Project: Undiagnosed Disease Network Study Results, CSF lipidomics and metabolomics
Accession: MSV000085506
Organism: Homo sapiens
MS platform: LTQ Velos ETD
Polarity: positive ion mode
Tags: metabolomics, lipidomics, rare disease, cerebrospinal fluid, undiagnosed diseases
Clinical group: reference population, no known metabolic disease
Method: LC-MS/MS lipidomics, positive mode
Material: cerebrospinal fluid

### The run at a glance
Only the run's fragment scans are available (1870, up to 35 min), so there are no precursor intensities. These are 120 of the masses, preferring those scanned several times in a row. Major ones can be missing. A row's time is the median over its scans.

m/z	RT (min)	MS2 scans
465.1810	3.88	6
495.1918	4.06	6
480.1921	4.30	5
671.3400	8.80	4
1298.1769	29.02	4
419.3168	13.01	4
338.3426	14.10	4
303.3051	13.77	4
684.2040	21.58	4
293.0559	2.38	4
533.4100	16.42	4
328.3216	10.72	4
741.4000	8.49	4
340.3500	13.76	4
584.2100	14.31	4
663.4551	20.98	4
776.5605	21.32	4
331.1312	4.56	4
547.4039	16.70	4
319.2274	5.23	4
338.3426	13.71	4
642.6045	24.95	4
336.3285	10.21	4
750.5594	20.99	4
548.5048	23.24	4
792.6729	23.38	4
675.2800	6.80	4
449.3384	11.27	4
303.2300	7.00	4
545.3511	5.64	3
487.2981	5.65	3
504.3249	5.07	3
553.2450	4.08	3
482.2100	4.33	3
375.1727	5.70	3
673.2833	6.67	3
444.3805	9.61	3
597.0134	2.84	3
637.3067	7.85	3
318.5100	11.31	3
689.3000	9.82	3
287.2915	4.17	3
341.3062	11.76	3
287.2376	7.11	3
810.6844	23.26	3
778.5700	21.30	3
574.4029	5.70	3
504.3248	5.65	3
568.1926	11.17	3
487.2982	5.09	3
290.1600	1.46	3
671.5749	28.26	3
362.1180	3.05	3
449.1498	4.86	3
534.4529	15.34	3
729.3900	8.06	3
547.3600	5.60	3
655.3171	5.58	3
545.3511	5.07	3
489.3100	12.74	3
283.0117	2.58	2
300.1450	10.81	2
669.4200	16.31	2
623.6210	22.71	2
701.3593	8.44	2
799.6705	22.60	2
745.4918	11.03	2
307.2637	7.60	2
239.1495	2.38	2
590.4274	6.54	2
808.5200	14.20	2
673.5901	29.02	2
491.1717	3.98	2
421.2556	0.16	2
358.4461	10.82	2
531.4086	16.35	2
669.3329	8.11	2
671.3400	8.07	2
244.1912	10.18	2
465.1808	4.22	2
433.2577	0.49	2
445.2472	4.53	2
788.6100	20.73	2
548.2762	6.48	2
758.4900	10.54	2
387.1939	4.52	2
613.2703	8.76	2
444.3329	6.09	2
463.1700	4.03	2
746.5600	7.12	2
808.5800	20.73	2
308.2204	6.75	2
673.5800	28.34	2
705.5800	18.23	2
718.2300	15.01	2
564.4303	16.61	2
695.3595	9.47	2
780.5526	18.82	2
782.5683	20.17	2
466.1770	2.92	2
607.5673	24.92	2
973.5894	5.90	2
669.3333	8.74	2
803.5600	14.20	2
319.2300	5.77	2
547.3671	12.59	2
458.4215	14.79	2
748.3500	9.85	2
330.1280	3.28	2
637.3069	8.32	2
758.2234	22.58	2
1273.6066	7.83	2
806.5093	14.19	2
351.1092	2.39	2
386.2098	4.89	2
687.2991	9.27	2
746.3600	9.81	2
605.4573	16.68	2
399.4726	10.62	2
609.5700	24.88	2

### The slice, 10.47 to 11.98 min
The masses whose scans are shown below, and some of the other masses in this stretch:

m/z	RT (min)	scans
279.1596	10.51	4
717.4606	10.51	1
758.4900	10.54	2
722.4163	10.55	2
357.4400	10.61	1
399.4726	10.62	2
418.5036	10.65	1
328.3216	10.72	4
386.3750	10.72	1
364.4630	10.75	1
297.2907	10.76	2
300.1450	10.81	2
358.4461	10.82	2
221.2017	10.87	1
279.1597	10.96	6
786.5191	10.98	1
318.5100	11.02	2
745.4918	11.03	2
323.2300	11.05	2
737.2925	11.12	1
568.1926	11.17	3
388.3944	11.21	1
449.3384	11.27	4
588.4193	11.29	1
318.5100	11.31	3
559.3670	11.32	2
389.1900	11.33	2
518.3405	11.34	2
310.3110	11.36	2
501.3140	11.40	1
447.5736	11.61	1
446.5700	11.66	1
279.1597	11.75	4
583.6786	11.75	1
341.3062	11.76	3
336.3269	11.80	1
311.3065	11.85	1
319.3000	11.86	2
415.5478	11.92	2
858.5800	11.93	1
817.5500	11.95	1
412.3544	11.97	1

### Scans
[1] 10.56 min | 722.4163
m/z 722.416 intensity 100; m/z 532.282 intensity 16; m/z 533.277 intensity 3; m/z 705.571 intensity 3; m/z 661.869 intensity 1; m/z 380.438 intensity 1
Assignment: Tentatively Antioxidant TH-1790, Cc1cc(C(C)(C)C)c(O)c(C)c1Cn1c(=O)n(Cc2c(C)cc(C(C)(C)C)c(O)c2C)c(=O)n(Cc2c(C)cc(C(C)(C)C)c(O)c2C)c1=O (C42H57N3O6, [M+Na]+). Confidence 0.53. Class: Benzene and substituted derivatives. A better scan would help confirm this.
Structure candidates for C42H57N3O6 [M+Na]+, most likely first:
- Antioxidant TH-1790, Cc1cc(C(C)(C)C)c(O)c(C)c1Cn1c(=O)n(Cc2c(C)cc(C(C)(C)C)c(O)c2C)c(=O)n(Cc2c(C)cc(C(C)(C)C)c(O)c2C)c1=O (0.53)
- CCc1cc(Cn2c(=O)n(Cc3cc(CC)c(O)c(C(C)(C)C)c3)c(=O)n(Cc3cc(CC)c(O)c(C(C)(C)C)c3)c2=O)cc(C(C)(C)C)c1O (0.03)
- CC(C)c1cc(Cn2c(=O)n(Cc3cc(C(C)C)c(O)c(C(C)C)c3)c(=O)n(Cc3cc(C(C)C)c(O)c(C(C)C)c3)c2=O)cc(C(C)C)c1O (0.03)
- none of these (0.41)
Assigned peaks:
- 722.416 precursor
- 533.277 C33H38N2NaO3+

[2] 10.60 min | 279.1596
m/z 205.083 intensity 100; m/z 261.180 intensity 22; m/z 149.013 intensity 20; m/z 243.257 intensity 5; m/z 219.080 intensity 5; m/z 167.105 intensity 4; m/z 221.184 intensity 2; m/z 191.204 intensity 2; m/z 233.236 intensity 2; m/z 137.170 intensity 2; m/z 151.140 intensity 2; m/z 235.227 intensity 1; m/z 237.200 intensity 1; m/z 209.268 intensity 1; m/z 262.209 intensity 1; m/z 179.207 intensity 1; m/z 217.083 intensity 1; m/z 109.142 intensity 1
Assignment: The ion is C16H23O4+. A better scan would help confirm this. Some main peaks are unassigned, so the spectrum may be mixed.

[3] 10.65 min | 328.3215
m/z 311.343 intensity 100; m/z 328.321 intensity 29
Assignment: The ion is C20H42NO2+. A better scan would help confirm this. Some main peaks are unassigned, so the spectrum may be mixed.

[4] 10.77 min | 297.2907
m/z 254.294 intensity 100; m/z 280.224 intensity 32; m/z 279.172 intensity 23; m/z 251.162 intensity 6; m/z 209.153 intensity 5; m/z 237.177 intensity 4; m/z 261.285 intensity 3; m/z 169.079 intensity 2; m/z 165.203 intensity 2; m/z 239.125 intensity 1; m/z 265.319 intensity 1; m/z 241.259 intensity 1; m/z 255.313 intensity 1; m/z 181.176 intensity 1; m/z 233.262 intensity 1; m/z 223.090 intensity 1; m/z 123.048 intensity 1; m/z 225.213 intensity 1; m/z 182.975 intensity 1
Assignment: The ion is C18H37N2O+. A better scan would help confirm this. Some main peaks are unassigned, so the spectrum may be mixed.

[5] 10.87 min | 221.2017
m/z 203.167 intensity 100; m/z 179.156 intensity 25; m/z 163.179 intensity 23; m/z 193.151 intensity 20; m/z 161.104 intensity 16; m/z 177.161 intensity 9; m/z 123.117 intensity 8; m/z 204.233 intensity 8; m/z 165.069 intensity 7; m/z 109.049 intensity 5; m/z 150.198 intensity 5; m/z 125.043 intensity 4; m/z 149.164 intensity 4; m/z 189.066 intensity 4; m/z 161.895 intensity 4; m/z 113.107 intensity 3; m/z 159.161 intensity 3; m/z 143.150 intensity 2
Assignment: Likely formula C14H24N2 ([M+H]+, ion C14H25N2+). Confidence 0.72.
Assigned peaks:
- 203.167 C14H21N+•
- 123.117 C9H15+ (C5H10N2 lost)

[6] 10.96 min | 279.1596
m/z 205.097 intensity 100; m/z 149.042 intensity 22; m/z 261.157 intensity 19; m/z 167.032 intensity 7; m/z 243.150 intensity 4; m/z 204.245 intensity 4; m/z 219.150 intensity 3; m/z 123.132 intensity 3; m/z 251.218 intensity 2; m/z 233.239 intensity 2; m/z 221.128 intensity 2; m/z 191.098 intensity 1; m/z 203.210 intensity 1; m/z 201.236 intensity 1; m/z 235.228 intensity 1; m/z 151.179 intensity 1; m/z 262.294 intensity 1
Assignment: The ion is C16H23O4+. A better scan would help confirm this. Some main peaks are unassigned, so the spectrum may be mixed.

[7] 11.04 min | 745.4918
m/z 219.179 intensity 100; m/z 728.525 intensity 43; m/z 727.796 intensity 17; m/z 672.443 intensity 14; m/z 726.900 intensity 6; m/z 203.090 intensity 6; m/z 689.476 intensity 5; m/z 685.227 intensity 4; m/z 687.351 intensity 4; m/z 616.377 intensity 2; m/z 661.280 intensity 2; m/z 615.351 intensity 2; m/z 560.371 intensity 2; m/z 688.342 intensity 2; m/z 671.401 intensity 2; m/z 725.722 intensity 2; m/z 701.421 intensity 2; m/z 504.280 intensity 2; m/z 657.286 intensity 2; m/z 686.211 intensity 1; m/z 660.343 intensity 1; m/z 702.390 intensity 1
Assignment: Ion formula probably C44H65N4O6+. This ion alone may not settle the call. Some main peaks are unassigned, so the spectrum may be mixed.

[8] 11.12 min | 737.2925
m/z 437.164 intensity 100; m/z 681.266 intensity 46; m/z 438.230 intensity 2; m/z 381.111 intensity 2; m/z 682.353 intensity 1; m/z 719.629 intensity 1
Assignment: Tentative formulas, best first: C39H49N2O8S2+, score 0.17.

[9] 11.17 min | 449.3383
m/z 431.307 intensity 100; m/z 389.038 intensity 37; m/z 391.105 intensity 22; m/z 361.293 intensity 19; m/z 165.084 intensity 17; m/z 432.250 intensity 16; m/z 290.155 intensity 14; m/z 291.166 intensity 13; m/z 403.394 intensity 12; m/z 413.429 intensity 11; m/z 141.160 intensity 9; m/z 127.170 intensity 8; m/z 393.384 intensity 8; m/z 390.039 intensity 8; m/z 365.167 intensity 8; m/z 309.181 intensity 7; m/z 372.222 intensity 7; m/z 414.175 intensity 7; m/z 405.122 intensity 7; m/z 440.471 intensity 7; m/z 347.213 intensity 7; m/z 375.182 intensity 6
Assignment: Ion formula probably C26H45N2O4+. A better scan would help confirm this.

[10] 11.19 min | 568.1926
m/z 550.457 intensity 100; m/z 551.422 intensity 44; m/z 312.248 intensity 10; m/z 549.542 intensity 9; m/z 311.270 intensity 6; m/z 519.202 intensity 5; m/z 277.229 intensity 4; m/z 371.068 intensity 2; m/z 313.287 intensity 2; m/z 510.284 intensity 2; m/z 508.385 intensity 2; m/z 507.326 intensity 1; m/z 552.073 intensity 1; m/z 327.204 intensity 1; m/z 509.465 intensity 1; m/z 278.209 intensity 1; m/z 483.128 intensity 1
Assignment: Reads as siloxane background ion. A better scan would help confirm this. Confidence 0.93.

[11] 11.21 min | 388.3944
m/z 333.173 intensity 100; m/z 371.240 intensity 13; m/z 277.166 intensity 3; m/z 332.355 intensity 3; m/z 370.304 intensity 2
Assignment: Ion formula probably C27H50N+.

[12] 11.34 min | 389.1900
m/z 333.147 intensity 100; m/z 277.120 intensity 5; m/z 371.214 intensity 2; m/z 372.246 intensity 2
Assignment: Ion formula probably C21H29N2O3S+. A better scan would help confirm this. Some main peaks are unassigned, so the spectrum may be mixed.

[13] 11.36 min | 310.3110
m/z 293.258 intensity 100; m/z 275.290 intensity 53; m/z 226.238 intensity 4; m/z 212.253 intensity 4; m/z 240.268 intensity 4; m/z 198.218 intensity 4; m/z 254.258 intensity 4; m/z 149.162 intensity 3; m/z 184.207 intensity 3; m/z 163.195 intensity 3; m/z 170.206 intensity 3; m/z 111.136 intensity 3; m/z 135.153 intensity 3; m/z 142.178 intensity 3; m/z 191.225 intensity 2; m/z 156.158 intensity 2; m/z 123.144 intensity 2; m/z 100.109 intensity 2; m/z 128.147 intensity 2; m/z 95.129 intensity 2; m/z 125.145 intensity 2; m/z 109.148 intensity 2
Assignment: Ion formula probably C20H40NO+. Some main peaks are unassigned, so the spectrum may be mixed.

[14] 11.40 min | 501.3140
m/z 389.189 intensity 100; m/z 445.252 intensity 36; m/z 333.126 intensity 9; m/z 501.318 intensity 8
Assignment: Likely formula C30H45O4P ([M+H]+, ion C30H46O4P+). Confidence 0.78.
Structure candidates for C30H45O4P [M+H]+, most likely first:
- CC1c2cc(C(C)(C)C)cc(C(C)(C)C)c2OP(=O)(O)Oc2c1cc(C(C)(C)C)cc2C(C)(C)C (0.22)
- Cc1c(C(C)(C)C)cc(C(C)(C)C)c2c1-c1c(C)c(C(C)(C)C)cc(C(C)(C)C)c1OP(=O)(O)O2 (0.06)
- CC(C)(C)c1cc2c(c(C(C)(C)C)c1)OP(=O)(O)Oc1c(cc(C(C)(C)C)cc1C(C)(C)C)CC2 (0.04)
- none of these (0.68)
Assigned peaks:
- 501.318 precursor
- 445.252 C26H38O4P+ (C4H8 lost)
- 389.189 C22H30O4P+
- 333.126 C18H22O4P+

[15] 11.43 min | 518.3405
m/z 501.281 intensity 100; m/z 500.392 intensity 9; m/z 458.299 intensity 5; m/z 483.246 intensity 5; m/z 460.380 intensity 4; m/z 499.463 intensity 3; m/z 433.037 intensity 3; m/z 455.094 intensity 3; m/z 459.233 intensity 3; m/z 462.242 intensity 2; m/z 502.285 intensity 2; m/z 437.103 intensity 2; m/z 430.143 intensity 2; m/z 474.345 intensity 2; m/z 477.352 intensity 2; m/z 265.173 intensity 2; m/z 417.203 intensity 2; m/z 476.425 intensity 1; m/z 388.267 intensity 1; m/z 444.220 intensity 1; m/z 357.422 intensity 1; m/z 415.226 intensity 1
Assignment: Ion formula probably C30H49NO4P+. This ion alone may not settle the call. Some main peaks are unassigned, so the spectrum may be mixed.

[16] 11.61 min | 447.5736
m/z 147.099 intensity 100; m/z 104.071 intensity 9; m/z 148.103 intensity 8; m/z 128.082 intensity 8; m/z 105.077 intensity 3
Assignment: Low-mass fragments fit 128.082 C5H10N3O+, 104.071 C4H10NO2+.

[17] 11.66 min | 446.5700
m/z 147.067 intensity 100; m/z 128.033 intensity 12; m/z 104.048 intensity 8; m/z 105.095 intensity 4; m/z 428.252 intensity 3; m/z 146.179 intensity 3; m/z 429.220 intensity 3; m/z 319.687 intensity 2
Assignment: Reads as siloxane background ion. Confidence 0.95.

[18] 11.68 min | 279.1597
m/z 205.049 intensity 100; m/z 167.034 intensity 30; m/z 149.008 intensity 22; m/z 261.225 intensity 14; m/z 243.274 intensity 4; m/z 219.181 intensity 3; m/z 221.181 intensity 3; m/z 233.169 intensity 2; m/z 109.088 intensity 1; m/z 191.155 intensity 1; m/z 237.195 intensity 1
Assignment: The ion is C16H23O4+. A better scan would help confirm this. Some main peaks are unassigned, so the spectrum may be mixed.

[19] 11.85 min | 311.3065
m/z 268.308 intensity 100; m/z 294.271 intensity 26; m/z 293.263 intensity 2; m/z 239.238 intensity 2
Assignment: The ion is C19H39N2O+. A better scan would help confirm this. Some main peaks are unassigned, so the spectrum may be mixed.

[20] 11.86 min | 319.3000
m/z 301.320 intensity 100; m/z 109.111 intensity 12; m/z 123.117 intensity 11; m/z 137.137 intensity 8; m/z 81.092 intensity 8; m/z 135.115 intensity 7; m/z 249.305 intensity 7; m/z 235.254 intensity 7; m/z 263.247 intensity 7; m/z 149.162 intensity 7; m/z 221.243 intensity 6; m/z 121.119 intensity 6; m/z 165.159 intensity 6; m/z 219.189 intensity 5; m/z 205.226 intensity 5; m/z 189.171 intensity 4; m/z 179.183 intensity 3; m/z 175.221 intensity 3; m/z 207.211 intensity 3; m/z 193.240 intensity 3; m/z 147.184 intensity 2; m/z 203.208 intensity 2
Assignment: The ion is C22H39O+. A better scan would help confirm this. Some main peaks are unassigned, so the spectrum may be mixed.

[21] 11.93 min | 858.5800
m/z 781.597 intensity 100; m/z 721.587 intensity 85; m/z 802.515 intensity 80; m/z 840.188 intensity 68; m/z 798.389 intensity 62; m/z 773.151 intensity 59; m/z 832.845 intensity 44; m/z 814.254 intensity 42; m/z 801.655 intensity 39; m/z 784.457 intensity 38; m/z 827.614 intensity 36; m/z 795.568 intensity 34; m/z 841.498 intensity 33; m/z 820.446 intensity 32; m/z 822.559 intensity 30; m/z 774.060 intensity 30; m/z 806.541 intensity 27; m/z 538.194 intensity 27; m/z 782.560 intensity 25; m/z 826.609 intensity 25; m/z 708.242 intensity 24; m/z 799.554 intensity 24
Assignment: Mass differences fit 2 H2O to 822.559, C4H8 to 802.515.

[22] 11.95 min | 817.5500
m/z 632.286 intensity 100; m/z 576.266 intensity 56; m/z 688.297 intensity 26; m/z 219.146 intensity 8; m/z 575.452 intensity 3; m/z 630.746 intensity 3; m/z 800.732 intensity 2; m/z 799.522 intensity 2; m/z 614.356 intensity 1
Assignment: Ion formula probably C48H73N4O7+. A better scan would help confirm this. Some main peaks are unassigned, so the spectrum may be mixed.

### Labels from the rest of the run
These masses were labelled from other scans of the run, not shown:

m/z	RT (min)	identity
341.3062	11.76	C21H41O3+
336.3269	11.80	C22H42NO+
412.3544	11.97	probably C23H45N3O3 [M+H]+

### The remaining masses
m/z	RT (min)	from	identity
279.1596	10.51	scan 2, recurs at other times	probably C16H23O4+ (the spectrum may be mixed) (perhaps background, or a peak's tail)
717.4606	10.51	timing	probably [M+NH4]+ of the molecule that gives 722.4163 (tentatively Antioxidant TH-1790), usually a lab contaminant
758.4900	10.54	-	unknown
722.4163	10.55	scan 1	tentatively Antioxidant TH-1790, C42H57N3O6 [M+Na]+, usually a lab contaminant
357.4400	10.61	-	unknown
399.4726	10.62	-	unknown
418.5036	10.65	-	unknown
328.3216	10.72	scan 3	probably C20H42NO2+ (the spectrum may be mixed)
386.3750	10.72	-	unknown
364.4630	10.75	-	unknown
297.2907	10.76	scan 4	probably C18H37N2O+ (the spectrum may be mixed)
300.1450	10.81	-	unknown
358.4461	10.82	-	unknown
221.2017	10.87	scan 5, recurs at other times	probably C14H24N2 [M+H]+ (perhaps background, or a peak's tail)
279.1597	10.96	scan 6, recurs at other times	probably C16H23O4+ (the spectrum may be mixed) (perhaps background, or a peak's tail)
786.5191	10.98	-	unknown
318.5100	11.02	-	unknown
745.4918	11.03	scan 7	tentatively C44H65N4O6+ (the spectrum may be mixed)
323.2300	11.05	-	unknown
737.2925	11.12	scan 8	unknown
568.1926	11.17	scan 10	probably a siloxane background ion
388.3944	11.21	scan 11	tentatively C27H50N+
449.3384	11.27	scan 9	tentatively C26H45N2O4+
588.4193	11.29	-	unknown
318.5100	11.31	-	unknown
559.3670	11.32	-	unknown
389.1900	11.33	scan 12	tentatively C21H29N2O3S+ (the spectrum may be mixed)
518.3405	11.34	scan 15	tentatively C30H49NO4P+ (the spectrum may be mixed)
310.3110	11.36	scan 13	tentatively C20H40NO+ (the spectrum may be mixed)
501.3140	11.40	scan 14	probably C30H45O4P [M+H]+
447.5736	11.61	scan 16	unknown
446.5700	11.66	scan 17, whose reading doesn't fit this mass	unknown
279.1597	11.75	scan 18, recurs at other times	probably C16H23O4+ (the spectrum may be mixed) (perhaps background, or a peak's tail)
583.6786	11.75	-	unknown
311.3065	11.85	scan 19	probably C19H39N2O+ (the spectrum may be mixed)
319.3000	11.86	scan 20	probably C22H39O+ (the spectrum may be mixed)
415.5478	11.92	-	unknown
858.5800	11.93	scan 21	unknown
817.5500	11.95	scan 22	tentatively C48H73N4O7+ (the spectrum may be mixed)

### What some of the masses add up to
- At 10.55 min, 2 masses probably come from one molecule, tentatively Antioxidant TH-1790 (C42H57N3O6), usually a lab contaminant: 722.4163 [M+Na]+ and 717.4606 [M+NH4]+.